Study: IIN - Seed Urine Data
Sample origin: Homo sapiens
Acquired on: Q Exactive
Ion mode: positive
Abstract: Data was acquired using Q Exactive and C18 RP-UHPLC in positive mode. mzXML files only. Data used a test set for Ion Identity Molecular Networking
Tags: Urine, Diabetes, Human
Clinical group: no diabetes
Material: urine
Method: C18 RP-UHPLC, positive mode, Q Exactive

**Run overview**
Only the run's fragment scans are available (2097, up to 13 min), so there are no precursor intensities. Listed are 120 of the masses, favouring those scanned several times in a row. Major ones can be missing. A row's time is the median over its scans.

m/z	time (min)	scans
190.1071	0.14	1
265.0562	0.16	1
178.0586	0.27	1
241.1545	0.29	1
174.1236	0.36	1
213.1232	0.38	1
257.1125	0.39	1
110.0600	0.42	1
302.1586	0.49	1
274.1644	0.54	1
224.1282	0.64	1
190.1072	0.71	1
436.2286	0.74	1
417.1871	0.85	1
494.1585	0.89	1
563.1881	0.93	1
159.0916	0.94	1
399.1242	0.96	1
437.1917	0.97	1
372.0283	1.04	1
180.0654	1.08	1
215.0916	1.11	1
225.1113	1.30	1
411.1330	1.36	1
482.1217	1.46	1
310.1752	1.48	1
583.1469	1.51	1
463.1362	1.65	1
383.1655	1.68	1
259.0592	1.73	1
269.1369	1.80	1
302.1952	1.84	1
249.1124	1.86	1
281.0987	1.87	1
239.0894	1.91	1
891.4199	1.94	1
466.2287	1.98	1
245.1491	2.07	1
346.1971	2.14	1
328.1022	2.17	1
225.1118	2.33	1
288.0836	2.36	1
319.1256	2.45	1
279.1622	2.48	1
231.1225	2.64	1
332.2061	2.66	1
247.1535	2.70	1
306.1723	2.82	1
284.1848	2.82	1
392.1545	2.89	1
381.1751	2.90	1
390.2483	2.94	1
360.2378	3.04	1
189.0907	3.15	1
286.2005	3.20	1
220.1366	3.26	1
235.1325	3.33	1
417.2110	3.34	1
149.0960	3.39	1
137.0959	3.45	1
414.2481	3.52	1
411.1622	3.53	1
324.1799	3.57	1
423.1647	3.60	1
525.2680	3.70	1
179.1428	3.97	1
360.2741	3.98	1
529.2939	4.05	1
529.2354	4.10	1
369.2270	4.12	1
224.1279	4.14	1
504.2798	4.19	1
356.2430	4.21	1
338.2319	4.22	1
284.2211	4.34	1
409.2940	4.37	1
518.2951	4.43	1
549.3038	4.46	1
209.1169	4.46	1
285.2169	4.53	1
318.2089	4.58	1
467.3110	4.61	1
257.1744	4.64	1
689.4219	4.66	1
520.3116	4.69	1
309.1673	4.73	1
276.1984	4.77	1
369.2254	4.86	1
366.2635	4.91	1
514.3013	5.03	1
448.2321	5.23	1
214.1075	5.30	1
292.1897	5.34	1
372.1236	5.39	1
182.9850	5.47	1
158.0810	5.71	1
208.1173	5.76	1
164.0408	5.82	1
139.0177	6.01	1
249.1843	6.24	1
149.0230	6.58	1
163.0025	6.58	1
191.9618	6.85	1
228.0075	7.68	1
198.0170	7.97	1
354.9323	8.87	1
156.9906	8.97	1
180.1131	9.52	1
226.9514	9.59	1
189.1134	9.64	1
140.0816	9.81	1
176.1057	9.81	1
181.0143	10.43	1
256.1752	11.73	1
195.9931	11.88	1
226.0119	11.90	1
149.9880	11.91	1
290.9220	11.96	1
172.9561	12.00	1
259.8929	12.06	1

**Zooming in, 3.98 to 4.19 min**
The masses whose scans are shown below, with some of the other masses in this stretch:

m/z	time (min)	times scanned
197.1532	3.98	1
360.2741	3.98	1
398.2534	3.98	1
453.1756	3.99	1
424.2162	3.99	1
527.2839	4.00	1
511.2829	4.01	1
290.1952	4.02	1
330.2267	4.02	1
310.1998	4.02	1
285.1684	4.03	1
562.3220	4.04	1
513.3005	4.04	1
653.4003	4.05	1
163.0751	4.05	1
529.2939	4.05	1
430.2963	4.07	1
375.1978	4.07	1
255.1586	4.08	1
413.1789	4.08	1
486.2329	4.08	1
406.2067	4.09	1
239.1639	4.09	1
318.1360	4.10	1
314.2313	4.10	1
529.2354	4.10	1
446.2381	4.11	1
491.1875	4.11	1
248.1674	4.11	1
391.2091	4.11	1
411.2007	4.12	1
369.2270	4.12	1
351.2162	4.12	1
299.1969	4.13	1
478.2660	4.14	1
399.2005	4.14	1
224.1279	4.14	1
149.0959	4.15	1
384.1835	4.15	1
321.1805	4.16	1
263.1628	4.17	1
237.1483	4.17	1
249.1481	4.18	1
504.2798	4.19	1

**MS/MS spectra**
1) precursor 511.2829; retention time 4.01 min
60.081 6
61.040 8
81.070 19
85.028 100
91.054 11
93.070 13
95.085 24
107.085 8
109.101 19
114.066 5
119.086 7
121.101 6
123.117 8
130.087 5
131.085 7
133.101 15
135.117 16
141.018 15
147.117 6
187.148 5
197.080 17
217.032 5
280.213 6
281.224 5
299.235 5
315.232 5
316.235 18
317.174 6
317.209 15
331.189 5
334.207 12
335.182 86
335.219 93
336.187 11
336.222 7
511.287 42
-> By mass alone: 135.117 C10H15+, 109.101 C8H13+, 95.085 C7H11+, 85.028 C4H5O2+, 81.070 C6H9+.

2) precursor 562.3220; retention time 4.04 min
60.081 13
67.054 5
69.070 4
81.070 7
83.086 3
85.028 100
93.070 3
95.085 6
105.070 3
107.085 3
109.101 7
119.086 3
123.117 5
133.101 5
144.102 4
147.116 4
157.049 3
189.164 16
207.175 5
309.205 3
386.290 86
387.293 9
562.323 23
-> Ion C27H48NO11+, likely [M+H]+ of C27H47NO11; structure open. (p = 0.81)

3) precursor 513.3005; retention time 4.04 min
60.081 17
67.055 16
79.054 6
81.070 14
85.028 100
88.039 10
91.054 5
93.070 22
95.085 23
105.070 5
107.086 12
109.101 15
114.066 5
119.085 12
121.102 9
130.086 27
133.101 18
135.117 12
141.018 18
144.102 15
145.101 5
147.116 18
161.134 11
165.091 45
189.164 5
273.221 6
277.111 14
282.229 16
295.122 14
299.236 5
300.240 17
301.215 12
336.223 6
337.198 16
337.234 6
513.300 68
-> Ranked ion formulas (unconfirmed): C22H45N2O11+, score 0.30. By mass alone: 147.116 C11H15+, 133.101 C10H13+, 95.085 C7H11+, 93.070 C7H9+, 85.028 C4H5O2+.

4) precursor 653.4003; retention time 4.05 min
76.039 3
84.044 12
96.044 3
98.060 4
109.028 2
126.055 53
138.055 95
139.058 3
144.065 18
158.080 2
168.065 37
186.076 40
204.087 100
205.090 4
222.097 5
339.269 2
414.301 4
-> [M+H]+ of C34H56N2O10; a weak lead is CC(=O)NC1C(OC2CCC3(C)C(C2)CC(O)C2C3CCC3(C)C(C(C)CCC(=O)NCC(=O)O)CCC23)OC(CO)C(O)C1O or something close to it. (p = 0.51)

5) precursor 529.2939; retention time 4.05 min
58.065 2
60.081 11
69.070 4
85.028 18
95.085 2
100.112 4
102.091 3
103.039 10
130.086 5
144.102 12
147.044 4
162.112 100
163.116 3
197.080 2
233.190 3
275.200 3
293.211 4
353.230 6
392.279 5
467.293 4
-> Ranked ion formulas (unconfirmed): C26H45N2O7S+, score 0.43. By mass alone: 162.112 C7H16NO3+, 144.102 C7H14NO2+, 103.039 C4H7O3+, 85.028 C4H5O2+, 60.081 C3H10N+.

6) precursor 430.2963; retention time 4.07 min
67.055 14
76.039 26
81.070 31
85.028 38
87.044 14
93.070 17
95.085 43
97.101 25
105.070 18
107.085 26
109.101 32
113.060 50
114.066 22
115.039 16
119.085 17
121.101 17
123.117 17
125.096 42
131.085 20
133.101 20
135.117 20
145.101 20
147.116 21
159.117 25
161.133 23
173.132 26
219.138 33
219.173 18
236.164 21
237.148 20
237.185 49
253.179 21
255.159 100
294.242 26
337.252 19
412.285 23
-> [M+H-2H2O]+ of C26H43NO6, probably glycohyocholic acid, CC(CCC(=O)NCC(=O)O)C1CCC2C3C(O)C(O)C4CC(O)CCC4(C)C3CCC12C. A better scan would help confirm this. (p = 0.75).
Chance of each structure for C26H43NO6 [M+H-2H2O]+: glycohyocholic acid, CC(CCC(=O)NCC(=O)O)C1CCC2C3C(O)C(O)C4CC(O)CCC4(C)C3CCC12C (0.75); none of these (0.25)

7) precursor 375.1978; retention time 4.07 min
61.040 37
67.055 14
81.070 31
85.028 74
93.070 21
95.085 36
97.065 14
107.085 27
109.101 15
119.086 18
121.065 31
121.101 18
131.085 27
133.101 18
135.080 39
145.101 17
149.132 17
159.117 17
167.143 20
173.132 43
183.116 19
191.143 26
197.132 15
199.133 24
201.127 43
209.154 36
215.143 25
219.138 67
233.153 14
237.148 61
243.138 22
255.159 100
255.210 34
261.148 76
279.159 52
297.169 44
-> By mass alone: 173.132 C13H17+, 135.080 C9H11O+, 121.065 C8H9O+, 95.085 C7H11+, 85.028 C4H5O2+.

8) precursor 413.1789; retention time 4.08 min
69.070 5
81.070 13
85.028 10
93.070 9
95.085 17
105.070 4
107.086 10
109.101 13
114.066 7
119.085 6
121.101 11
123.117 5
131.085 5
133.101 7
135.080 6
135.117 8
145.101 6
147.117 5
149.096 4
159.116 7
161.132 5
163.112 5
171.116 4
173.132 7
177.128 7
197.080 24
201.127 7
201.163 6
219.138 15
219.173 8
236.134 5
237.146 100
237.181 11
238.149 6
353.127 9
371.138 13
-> Precursor loses C6H8O6 to 237.146. By mass alone: 121.101 C9H13+, 109.101 C8H13+, 95.085 C7H11+, 85.028 C4H5O2+, 81.070 C6H9+.

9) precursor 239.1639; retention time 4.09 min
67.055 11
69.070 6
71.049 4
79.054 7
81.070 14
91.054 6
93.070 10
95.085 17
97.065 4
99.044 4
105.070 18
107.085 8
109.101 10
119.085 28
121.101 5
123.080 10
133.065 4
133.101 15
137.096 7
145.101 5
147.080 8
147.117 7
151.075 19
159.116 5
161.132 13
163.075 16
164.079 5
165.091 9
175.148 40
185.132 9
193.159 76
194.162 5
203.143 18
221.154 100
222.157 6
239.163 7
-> [M+H]+ of C14H22O3; a weak lead is 3,4-Dimethyl-5-pentyl-2-furanpropanoic acid, CCCCCc1oc(CCC(=O)O)c(C)c1C or something close to it. (p = 0.55).
Chance of each structure for C14H22O3 [M+H]+: 3,4-Dimethyl-5-pentyl-2-furanpropanoic acid, CCCCCc1oc(CCC(=O)O)c(C)c1C (0.28); none of these (0.72)

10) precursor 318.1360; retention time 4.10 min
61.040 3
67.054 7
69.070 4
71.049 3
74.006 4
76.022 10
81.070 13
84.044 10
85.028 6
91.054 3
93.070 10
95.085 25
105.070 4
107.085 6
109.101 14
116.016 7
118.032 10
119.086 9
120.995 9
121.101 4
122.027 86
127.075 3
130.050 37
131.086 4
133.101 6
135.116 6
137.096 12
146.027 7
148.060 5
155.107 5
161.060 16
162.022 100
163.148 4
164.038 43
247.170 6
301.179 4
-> Ion formula probably C14H24NO5S+. (p = 0.53)

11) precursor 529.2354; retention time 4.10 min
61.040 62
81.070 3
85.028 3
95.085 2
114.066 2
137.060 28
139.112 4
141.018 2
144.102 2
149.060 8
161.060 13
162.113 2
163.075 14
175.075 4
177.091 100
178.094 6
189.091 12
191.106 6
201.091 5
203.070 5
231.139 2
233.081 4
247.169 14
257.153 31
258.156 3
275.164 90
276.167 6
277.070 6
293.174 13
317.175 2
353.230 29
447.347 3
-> Ranked ion formulas (unconfirmed): C28H37N2O6S+, score 0.14.

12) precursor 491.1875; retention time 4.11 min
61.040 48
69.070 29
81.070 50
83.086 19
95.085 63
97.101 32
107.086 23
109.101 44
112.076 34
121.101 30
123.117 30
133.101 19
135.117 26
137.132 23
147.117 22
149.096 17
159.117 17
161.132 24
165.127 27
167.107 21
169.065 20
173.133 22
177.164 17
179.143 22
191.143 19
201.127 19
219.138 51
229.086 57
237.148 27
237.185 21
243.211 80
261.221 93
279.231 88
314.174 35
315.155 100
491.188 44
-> Ion C23H32NaO10+, likely [M+Na]+ of C23H32O10; structure open. This ion alone may not settle the call. (p = 0.89)

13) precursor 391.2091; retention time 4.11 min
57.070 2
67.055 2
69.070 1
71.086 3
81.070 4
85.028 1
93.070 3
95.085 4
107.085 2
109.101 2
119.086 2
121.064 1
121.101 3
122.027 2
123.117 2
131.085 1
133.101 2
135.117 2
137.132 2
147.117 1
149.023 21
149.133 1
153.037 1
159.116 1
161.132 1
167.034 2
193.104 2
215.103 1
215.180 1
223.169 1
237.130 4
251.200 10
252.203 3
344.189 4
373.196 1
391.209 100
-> Ion formula probably C20H32NaO6+. (p = 0.83)

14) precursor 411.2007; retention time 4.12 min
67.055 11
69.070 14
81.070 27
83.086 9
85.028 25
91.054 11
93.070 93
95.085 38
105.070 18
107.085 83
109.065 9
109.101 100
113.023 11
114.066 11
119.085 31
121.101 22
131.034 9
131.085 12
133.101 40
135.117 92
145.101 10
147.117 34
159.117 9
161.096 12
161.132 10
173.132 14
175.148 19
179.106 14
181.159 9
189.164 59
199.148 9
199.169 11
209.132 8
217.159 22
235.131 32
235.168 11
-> Ion formula probably C21H31O8+. (p = 0.81)

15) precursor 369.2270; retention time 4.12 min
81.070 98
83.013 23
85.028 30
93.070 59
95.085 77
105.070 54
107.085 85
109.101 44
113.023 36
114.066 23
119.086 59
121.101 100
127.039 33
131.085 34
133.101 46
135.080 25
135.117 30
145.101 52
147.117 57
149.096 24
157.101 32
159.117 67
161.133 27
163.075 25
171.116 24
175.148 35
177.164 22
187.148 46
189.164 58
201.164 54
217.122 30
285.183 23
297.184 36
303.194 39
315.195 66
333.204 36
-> Ion C20H33O6+, likely [M+H]+ of C20H32O6; structure open. (p = 0.78)

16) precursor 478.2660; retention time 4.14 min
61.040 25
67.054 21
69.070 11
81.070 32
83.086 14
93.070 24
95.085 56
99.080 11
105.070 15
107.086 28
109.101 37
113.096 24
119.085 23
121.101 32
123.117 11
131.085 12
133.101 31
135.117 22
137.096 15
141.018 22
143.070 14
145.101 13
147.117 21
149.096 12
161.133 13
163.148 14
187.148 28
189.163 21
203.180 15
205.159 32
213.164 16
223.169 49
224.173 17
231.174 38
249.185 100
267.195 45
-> Ranked ion formulas (unconfirmed): C22H40NO10+, score 0.19. By mass alone: 133.101 C10H13+, 121.101 C9H13+, 109.101 C8H13+, 95.085 C7H11+, 81.070 C6H9+.

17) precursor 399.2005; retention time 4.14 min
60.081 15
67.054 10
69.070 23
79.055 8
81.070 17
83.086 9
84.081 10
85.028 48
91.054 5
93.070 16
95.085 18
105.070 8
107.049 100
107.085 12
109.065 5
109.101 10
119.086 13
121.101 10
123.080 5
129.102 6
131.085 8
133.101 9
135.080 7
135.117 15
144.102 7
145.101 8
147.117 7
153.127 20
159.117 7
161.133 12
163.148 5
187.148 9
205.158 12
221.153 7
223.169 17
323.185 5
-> Ion formula probably C20H31O8+. (p = 0.63)

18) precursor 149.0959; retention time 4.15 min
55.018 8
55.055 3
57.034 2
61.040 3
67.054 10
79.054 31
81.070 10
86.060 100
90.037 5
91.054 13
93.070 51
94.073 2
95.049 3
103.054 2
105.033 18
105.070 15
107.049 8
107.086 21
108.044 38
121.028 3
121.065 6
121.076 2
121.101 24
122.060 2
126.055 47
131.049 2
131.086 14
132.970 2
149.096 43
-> The ion is C10H13O+. May be an in-source fragment. (p = 1.00)

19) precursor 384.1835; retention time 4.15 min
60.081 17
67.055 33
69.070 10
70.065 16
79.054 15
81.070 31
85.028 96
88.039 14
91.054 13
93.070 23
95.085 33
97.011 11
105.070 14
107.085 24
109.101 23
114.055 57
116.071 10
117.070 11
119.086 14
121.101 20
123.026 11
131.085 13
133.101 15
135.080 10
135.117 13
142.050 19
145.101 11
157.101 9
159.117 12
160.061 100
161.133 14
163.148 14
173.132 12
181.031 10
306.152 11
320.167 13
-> Ion formula probably C19H30NO5S+. This ion alone may not settle the call. (p = 0.73)

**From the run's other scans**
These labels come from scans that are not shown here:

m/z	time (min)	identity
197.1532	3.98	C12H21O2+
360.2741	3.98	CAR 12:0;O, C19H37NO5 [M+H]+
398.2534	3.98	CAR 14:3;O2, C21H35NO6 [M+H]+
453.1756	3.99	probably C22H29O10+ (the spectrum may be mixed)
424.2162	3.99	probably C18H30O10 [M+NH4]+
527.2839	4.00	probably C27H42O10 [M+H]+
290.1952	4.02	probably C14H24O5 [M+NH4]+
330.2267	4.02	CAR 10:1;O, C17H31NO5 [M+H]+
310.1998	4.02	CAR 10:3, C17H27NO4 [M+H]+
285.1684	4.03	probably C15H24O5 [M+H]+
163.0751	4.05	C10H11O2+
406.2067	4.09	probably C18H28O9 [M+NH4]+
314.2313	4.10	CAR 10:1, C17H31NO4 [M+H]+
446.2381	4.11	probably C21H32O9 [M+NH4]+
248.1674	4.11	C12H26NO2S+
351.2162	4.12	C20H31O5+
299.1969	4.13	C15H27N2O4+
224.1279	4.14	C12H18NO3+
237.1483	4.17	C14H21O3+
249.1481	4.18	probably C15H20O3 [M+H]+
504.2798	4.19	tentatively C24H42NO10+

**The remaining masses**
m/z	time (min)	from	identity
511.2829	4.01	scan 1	no label
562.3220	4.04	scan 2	probably C27H47NO11 [M+H]+
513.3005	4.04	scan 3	no label
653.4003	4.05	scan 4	tentatively CC(=O)NC1C(OC2CCC3(C)C(C2)CC(O)C2C3CCC3(C)C(C(C)CCC(=O)NCC(=O)O)CCC23)OC(CO)C(O)C1O or an isomer, C34H56N2O10 [M+H]+
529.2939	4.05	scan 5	no label
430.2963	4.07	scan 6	likely glycohyocholic acid, C26H43NO6 [M+H-2H2O]+
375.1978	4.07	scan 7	no label
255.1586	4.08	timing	probably [M+H-H2O]+ of the molecule that gives 290.1952 (C14H24O5)
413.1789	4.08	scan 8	no label
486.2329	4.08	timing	probably [M+NH4]+ of the molecule that gives 491.1875 (C23H32O10)
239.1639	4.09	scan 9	tentatively 3,4-Dimethyl-5-pentyl-2-furanpropanoic acid or an isomer, C14H22O3 [M+H]+
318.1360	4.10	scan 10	tentatively C14H24NO5S+
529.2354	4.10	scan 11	no label
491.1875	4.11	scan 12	probably C23H32O10 [M+Na]+
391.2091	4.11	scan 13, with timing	probably [M+Na]+ of the molecule that gives 369.2270 (C20H32O6)
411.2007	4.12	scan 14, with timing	probably [M+H-H2O]+ of the molecule that gives 446.2381 (C21H32O9)
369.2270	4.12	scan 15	probably C20H32O6 [M+H]+
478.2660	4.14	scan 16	no label
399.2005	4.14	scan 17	tentatively C20H31O8+
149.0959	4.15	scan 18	C10H13O+
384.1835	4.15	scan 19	tentatively C19H30NO5S+
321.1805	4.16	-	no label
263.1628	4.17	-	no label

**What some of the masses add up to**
- At 4.02 min, 2 masses probably come from one molecule, C14H24O5: 290.1952 [M+NH4]+ and 255.1586 [M+H-H2O]+.
- At 4.11 min, 2 masses probably come from one molecule, C21H32O9: 446.2381 [M+NH4]+ and 411.2007 [M+H-H2O]+.
- At 4.11 min, 2 masses probably come from one molecule, C23H32O10: 491.1875 [M+Na]+ and 486.2329 [M+NH4]+.
- At 4.12 min, 2 masses probably come from one molecule, C20H32O6: 369.2270 [M+H]+ and 391.2091 [M+Na]+.